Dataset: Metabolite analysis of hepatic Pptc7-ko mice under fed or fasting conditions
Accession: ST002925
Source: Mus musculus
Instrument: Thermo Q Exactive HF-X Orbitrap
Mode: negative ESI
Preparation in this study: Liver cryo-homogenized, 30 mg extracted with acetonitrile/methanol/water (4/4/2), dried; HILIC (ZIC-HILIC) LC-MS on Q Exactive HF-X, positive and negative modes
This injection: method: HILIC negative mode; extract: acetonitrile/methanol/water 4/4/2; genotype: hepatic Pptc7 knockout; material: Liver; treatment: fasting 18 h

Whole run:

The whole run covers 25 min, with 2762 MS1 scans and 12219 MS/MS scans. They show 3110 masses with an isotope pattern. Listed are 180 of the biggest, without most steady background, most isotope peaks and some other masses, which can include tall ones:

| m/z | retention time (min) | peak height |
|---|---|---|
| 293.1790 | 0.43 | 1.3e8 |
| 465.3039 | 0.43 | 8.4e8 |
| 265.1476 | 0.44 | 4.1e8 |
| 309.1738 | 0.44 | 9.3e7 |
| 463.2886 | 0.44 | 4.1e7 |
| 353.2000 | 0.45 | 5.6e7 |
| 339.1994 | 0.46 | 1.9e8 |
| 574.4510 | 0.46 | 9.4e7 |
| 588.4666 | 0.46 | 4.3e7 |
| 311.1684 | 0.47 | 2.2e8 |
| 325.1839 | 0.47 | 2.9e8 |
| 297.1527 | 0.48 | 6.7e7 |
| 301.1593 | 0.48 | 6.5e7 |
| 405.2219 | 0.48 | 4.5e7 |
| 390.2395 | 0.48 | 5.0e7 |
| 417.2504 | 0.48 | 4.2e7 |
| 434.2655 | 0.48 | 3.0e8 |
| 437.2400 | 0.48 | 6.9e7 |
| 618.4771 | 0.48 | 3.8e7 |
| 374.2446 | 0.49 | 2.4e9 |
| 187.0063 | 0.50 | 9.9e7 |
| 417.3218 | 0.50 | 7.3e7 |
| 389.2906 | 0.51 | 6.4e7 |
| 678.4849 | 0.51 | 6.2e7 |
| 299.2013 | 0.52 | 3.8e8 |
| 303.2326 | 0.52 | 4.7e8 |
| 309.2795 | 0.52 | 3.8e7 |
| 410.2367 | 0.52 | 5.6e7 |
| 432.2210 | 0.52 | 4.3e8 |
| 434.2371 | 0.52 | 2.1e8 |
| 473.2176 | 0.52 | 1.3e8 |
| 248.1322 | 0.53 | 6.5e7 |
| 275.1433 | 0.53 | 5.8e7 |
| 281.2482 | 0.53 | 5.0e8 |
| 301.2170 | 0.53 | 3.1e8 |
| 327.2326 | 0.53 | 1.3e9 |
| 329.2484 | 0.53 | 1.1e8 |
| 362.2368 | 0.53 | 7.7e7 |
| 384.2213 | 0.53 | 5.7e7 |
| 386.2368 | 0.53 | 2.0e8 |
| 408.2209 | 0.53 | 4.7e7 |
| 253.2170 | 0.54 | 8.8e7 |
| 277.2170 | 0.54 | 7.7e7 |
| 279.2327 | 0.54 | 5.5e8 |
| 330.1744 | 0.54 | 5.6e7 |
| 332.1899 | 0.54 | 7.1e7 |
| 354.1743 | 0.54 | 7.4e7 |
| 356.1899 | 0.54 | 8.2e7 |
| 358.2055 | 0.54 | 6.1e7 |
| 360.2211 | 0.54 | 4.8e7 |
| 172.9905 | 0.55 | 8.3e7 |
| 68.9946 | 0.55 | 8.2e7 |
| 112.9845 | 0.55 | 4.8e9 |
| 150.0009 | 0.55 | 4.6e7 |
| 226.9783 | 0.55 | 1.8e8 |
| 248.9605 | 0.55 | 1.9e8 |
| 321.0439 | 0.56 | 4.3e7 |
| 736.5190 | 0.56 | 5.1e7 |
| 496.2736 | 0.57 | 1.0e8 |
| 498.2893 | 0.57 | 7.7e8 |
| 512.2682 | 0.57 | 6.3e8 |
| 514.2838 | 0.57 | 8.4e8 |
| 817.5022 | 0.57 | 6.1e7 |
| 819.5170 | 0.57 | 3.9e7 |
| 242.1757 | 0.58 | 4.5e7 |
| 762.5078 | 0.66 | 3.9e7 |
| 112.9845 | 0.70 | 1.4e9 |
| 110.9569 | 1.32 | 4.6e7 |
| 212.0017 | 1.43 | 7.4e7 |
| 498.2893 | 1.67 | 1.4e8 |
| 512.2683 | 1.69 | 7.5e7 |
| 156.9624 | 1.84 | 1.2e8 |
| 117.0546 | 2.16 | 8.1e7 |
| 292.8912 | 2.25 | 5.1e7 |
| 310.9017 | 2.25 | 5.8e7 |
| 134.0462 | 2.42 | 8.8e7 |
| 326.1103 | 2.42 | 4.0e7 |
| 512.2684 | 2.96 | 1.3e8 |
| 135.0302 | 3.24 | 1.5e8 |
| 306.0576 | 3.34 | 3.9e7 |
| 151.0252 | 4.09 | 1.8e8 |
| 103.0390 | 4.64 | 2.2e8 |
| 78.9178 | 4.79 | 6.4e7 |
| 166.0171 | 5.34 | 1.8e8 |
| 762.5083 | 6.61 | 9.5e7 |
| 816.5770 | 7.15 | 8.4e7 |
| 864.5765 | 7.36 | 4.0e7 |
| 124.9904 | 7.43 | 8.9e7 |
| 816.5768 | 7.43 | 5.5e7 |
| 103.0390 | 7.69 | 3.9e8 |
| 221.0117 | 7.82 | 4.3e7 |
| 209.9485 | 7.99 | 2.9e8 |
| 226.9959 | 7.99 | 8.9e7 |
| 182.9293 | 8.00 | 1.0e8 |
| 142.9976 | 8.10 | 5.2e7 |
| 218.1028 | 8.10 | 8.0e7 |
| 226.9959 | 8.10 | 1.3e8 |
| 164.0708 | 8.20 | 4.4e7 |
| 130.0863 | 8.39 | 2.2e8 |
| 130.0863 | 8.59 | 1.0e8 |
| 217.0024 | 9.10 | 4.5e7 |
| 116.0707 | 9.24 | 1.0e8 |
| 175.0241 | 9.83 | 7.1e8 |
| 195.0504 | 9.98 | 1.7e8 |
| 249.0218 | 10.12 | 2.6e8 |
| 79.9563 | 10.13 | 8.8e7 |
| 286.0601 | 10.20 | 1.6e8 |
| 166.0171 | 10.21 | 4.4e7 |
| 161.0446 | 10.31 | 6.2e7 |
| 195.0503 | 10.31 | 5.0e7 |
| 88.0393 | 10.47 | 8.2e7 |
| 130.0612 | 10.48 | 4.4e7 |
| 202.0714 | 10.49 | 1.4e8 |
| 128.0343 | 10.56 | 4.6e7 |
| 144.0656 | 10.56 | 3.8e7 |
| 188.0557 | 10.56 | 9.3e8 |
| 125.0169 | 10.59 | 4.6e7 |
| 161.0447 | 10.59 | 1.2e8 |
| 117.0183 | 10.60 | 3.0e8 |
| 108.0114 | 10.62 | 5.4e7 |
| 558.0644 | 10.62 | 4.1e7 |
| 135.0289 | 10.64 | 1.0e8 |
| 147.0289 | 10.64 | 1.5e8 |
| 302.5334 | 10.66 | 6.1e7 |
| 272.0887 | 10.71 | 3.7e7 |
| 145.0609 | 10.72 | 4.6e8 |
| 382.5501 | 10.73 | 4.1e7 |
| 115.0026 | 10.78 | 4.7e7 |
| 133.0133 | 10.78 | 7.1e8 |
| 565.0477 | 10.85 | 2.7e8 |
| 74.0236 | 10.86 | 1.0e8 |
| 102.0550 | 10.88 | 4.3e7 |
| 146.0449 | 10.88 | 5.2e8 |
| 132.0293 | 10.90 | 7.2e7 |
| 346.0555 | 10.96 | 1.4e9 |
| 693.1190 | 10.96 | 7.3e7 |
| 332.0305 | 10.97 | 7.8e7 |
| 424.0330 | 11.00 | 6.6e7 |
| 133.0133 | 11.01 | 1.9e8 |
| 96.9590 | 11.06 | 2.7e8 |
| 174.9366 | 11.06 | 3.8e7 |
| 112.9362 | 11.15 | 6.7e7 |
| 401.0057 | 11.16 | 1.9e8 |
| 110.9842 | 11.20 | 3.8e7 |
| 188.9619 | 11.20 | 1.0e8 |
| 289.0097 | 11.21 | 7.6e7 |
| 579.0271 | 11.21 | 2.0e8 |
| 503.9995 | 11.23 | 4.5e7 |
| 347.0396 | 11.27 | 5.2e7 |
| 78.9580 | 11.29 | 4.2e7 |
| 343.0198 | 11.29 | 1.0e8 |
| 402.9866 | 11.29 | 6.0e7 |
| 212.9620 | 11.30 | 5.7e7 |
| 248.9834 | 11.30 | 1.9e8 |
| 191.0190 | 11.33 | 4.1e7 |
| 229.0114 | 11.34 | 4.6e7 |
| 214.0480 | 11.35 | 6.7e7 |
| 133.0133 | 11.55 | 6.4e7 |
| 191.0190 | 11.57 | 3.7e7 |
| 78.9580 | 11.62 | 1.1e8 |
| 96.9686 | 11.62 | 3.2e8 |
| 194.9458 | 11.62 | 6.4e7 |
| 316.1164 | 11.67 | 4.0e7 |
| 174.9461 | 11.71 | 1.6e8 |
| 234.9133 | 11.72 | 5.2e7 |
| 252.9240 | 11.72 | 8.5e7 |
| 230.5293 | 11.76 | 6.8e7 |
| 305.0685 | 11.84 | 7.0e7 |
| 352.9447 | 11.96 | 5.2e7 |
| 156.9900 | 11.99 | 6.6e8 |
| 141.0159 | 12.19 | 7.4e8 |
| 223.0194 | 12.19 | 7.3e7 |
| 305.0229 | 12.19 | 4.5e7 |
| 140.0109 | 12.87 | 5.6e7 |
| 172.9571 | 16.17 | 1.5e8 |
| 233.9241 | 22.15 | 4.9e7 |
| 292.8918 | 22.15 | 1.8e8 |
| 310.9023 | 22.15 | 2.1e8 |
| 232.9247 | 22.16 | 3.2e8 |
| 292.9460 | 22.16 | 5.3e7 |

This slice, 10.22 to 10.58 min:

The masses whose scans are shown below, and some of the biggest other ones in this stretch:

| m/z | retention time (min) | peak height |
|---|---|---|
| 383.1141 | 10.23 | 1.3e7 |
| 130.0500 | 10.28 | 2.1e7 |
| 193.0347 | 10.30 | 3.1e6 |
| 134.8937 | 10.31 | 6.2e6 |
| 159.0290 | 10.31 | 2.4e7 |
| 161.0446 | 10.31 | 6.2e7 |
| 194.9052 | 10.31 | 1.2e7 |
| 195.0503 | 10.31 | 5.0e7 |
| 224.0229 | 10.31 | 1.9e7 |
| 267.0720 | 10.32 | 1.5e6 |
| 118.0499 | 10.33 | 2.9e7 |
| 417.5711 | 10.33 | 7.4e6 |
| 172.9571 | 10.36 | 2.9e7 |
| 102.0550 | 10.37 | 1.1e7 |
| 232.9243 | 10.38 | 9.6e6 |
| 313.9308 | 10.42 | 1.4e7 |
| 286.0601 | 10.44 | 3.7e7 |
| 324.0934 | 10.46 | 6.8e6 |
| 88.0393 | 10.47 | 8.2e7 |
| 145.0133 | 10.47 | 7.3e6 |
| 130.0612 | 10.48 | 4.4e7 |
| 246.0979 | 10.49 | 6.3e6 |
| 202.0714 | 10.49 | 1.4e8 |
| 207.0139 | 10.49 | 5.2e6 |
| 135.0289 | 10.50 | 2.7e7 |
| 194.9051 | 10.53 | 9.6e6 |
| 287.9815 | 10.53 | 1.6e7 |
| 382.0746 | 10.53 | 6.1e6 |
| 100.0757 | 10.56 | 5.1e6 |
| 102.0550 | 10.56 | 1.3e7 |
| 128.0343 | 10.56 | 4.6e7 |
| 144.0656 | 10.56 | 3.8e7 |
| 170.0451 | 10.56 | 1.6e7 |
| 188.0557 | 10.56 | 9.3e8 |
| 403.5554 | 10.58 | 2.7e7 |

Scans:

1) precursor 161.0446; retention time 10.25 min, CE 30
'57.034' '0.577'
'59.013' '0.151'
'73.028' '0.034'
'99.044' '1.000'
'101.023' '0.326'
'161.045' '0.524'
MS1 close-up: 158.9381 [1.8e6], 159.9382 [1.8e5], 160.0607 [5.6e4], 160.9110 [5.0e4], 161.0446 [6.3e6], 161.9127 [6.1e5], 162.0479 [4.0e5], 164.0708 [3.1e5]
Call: The ion is C6H9O5-. Class: Fatty Acyls. Possibly formed in the source.
Annotated peaks:
161.045 = C6H9O5- (precursor)
101.023 = C4H5O3- (loss of C2H4O2)
99.044 = C5H7O2- (loss of CH2O3)
59.013 = C2H3O2-
57.034 = C3H5O-

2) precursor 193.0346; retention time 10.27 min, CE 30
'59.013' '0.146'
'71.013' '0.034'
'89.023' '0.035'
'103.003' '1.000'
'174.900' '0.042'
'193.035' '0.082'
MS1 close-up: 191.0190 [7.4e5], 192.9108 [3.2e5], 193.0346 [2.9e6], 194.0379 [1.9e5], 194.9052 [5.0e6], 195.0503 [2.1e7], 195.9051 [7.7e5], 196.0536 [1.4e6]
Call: The ion is C6H9O7-.
Annotated peaks:
193.035 = C6H9O7- (precursor)
103.003 = C3H3O4- (loss of C3H6O3)
59.013 = C2H3O2-

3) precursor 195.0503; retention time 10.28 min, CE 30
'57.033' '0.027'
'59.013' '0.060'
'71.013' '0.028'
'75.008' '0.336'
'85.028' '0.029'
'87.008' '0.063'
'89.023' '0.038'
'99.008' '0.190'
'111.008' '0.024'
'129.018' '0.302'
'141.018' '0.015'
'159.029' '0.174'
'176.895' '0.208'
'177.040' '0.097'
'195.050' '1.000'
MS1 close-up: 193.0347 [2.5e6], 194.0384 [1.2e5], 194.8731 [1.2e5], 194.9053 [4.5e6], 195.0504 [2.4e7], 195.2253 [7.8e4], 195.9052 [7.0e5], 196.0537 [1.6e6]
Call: Formula C6H12O7, ion [M-H]-. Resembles Gluconic acid (O=C(O)C(O)C(O)C(O)C(O)CO) but not peak for peak; possibly an isomer. Belongs to Organooxygen compounds.
Annotated peaks:
195.050 = C6H11O7- (precursor)
177.040 = C6H9O6- (loss of H2O)
159.029 = C6H7O5- (loss of 2 H2O)
141.018 = C6H5O4- (loss of 3 H2O)
129.018 = C5H5O4-
111.008 = C5H3O3-
99.008 = C4H3O3-
89.023 = C3H5O3-
87.008 = C3H3O3-
85.028 = C4H5O2-
75.008 = C2H3O3-
71.013 = C3H3O2-
59.013 = C2H3O2-
57.033 = C3H5O-

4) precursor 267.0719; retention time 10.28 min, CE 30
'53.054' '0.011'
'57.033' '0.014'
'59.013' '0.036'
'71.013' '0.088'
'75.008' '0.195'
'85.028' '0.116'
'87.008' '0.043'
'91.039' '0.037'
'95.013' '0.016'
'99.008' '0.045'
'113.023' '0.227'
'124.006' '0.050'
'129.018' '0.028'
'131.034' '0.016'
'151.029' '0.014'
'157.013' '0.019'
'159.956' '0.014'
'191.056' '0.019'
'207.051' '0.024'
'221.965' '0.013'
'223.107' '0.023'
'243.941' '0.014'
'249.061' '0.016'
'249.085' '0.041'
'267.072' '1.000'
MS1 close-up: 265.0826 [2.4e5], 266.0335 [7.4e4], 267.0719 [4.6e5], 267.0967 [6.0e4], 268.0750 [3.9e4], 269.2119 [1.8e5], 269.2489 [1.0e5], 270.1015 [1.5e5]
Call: The ion is C9H15O9-.
Annotated peaks:
267.072 = C9H15O9- (precursor)
249.061 = C9H13O8- (loss of H2O)
207.051 = C7H11O7- (loss of C2H4O2)
191.056 = C7H11O6- (loss of C2H4O3)
157.013 = C6H5O5-
131.034 = C5H7O4-
129.018 = C5H5O4-
113.023 = C5H5O3-
99.008 = C4H3O3-
95.013 = C5H3O2-
91.039 = C3H7O3-
87.008 = C3H3O3-
85.028 = C4H5O2-
75.008 = C2H3O3-
71.013 = C3H3O2-
59.013 = C2H3O2-
57.033 = C3H5O-

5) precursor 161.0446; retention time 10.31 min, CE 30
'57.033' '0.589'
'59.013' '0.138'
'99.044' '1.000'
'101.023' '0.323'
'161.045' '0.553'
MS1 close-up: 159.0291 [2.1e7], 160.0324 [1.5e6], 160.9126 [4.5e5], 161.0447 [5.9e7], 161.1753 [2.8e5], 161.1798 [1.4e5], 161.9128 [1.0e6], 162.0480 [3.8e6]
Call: C6H10O5, seen as [M-H]-. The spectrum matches Meglutol, CC(O)(CC(=O)O)CC(=O)O (MSI level 2). Class: Fatty Acyls.
Annotated peaks:
161.045 = C6H9O5- (precursor)
101.023 = C4H5O3- (loss of C2H4O2)
99.044 = C5H7O2- (loss of CH2O3)
59.013 = C2H3O2- acetate or sugar cross-ring ion
57.033 = C3H5O-

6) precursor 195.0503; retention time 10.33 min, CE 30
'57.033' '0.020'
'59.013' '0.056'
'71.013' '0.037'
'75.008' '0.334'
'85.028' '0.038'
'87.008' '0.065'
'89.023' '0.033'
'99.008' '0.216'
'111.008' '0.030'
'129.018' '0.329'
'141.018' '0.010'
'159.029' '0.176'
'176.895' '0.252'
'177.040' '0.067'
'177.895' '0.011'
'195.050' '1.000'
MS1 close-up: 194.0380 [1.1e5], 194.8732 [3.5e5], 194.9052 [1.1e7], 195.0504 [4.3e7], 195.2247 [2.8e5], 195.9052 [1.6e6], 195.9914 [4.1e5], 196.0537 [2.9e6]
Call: [M-H]- of C6H12O7. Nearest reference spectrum Gluconic acid, O=C(O)C(O)C(O)C(O)C(O)CO; the fit is partial, so an isomer is as likely. Class: Organic oxygen compounds > Organooxygen compounds.
Annotated peaks:
195.050 = C6H11O7- (precursor)
177.040 = C6H9O6- (loss of H2O)
159.029 = C6H7O5- (loss of 2 H2O)
141.018 = C6H5O4- (loss of 3 H2O)
129.018 = C5H5O4-
111.008 = C5H3O3-
99.008 = C4H3O3-
89.023 = C3H5O3-
87.008 = C3H3O3-
85.028 = C4H5O2-
75.008 = C2H3O3-
71.013 = C3H3O2-
59.013 = C2H3O2-
57.033 = C3H5O-

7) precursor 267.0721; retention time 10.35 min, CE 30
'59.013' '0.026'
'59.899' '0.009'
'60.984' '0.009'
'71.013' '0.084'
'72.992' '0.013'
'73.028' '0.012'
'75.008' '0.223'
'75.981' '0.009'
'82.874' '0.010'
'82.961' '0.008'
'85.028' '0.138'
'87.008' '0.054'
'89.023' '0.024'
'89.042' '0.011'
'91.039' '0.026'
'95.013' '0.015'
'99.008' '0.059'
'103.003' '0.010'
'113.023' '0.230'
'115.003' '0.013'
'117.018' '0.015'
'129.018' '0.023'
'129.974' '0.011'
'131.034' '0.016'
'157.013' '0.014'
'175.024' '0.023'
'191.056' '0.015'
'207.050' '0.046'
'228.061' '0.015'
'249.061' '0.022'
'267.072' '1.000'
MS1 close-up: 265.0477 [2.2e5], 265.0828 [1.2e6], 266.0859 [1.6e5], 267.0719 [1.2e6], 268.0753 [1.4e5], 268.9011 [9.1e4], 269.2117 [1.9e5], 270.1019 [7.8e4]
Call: The ion is C9H15O9-.
Annotated peaks:
267.072 = C9H15O9- (precursor)
249.061 = C9H13O8- (loss of H2O)
207.050 = C7H11O7- (loss of C2H4O2)
175.024 = C6H7O6- (loss of C3H8O3)
157.013 = C6H5O5-
131.034 = C5H7O4-
129.018 = C5H5O4-
117.018 = C4H5O4-
115.003 = C4H3O4-
113.023 = C5H5O3-
103.003 = C3H3O4-
99.008 = C4H3O3-
95.013 = C5H3O2-
91.039 = C3H7O3-
89.023 = C3H5O3-
87.008 = C3H3O3-
85.028 = C4H5O2-
75.008 = C2H3O3-
73.028 = C3H5O2-
72.992 = C2HO3-
71.013 = C3H3O2-
59.013 = C2H3O2-

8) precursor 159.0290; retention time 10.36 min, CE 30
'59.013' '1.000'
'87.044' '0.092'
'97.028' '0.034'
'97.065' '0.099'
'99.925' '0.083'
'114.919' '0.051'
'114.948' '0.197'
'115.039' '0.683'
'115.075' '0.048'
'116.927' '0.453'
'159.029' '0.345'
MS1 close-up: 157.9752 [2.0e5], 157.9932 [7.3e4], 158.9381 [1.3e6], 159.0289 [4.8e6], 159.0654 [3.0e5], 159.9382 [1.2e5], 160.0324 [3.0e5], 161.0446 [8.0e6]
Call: Elutes with scan 3, whose fragments include this mass, so it may be a piece broken off in the ion source. Going by this scan only: Putatively 2-oxoadipate (C6H8O5, [M-H]-): O=C(O)CCCC(=O)C(=O)O. Class: Organic acids and derivatives > Keto acids and derivatives.
Annotated peaks:
159.029 = C6H7O5- (precursor)
115.039 = C5H7O3- (loss of CO2)
97.028 = C5H5O2- (loss of CH2O3)
87.044 = C4H7O2- (loss of C2O3)
59.013 = C2H3O2- acetate or sugar cross-ring ion

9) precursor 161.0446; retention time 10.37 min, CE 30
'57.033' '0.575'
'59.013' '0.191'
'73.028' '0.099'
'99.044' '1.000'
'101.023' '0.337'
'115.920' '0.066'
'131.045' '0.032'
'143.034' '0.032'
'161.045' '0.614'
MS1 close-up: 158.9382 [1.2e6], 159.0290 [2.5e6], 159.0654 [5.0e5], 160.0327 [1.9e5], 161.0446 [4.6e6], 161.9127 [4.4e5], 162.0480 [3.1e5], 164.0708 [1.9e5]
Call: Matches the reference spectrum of Meglutol. Formula C6H10O5, ion [M-H]-, structure CC(O)(CC(=O)O)CC(=O)O. (Lipids and lipid-like molecules > Fatty Acyls).
Annotated peaks:
161.045 = C6H9O5- (precursor)
101.023 = C4H5O3- (loss of C2H4O2)
99.044 = C5H7O2- (loss of CH2O3)
73.028 = C3H5O2- (loss of C3H4O3)
59.013 = C2H3O2- acetate or sugar cross-ring ion
57.033 = C3H5O-

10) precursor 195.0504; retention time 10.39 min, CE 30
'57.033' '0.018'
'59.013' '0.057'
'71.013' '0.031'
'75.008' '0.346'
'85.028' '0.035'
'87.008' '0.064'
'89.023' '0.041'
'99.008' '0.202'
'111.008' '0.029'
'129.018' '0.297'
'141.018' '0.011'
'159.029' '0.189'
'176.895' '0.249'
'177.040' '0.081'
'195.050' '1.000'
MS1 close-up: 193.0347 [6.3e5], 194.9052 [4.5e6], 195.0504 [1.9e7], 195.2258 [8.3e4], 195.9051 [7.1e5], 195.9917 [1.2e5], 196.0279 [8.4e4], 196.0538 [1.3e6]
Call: Formula C6H12O7, ion [M-H]-. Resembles Gluconic acid (O=C(O)C(O)C(O)C(O)C(O)CO) but not peak for peak; possibly an isomer. (Organic oxygen compounds / Organooxygen compounds).
Annotated peaks:
195.050 = C6H11O7- (precursor)
177.040 = C6H9O6- (loss of H2O)
159.029 = C6H7O5- (loss of 2 H2O)
141.018 = C6H5O4- (loss of 3 H2O)
129.018 = C5H5O4-
111.008 = C5H3O3-
99.008 = C4H3O3-
89.023 = C3H5O3-
87.008 = C3H3O3-
85.028 = C4H5O2-
75.008 = C2H3O3-
71.013 = C3H3O2-
59.013 = C2H3O2-
57.033 = C3H5O-

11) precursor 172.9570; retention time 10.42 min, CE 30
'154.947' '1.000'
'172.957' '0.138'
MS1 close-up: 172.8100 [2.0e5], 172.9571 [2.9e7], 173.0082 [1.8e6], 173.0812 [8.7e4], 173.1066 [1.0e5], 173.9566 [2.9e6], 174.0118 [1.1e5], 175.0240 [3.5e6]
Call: Reads as inorganic or metal-containing ion.

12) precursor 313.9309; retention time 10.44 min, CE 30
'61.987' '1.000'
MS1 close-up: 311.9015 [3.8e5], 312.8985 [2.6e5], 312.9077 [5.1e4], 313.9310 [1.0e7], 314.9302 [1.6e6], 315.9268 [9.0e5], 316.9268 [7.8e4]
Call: Reads as inorganic or metal-containing ion. A better scan would help confirm this.

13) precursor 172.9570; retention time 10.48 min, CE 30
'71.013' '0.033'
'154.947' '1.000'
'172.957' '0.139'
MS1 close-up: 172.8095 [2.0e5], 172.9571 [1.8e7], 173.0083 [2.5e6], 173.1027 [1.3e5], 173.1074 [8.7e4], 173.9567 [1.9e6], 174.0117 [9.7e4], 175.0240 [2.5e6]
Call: Reads as inorganic or metal-containing ion.

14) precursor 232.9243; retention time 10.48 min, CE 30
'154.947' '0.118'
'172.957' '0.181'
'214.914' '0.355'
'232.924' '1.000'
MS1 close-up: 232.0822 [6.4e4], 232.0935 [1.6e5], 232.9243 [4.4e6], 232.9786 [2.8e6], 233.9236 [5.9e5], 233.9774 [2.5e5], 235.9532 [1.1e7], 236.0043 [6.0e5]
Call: Reads as inorganic or metal-containing ion.

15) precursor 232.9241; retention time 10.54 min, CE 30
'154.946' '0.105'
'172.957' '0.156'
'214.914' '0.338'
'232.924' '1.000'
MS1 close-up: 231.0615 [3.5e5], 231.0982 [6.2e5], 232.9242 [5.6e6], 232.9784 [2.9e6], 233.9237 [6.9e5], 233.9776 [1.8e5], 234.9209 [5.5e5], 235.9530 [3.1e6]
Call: Reads as inorganic or metal-containing ion.

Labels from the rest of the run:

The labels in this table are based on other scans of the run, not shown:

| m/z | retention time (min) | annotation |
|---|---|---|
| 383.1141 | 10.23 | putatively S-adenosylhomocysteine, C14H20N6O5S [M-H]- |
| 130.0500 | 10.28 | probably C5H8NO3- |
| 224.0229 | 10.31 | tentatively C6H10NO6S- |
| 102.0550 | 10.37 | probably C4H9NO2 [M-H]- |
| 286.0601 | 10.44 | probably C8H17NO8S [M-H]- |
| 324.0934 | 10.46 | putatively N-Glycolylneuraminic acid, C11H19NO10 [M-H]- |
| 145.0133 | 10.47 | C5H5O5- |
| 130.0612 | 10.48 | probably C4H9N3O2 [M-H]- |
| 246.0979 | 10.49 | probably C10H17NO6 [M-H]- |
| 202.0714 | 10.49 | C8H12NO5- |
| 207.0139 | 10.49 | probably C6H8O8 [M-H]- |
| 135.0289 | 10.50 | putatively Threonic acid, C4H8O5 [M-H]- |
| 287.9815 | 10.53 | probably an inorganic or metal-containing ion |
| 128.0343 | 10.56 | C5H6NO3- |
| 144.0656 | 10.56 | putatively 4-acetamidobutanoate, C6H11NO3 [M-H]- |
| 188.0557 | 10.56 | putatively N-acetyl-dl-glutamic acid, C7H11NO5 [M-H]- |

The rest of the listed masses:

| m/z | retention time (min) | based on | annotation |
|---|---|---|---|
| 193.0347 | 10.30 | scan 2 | C6H9O7- |
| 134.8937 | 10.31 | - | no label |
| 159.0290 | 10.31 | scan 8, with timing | putatively 2-oxoadipate, C6H8O5 [M-H]-, though it may just be an in-source fragment of the molecule that gives 195.0503 (tentatively Gluconic acid or an isomer) |
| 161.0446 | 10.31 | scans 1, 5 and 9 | putatively Meglutol, C6H10O5 [M-H]- |
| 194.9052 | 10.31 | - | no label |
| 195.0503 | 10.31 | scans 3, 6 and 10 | tentatively Gluconic acid or an isomer, C6H12O7 [M-H]- |
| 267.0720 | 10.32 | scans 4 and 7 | C9H15O9- |
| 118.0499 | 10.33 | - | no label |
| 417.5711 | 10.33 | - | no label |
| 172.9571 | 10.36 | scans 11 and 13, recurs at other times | probably an inorganic or metal-containing ion (perhaps background, or a peak's tail) |
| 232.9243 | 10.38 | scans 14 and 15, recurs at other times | probably an inorganic or metal-containing ion (perhaps background, or a peak's tail) |
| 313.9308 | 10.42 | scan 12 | probably an inorganic or metal-containing ion |
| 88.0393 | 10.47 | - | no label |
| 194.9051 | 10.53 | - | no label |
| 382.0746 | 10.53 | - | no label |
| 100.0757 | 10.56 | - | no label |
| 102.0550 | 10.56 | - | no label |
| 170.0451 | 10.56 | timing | probably [M-H-H2O]- of the molecule that gives 188.0557 (putatively N-acetyl-dl-glutamic acid) |
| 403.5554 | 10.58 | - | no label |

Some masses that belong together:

- At 10.56 min, 2 masses probably come from one molecule, putatively N-acetyl-dl-glutamic acid (C7H11NO5): 188.0557 [M-H]- and 170.0451 [M-H-H2O]-.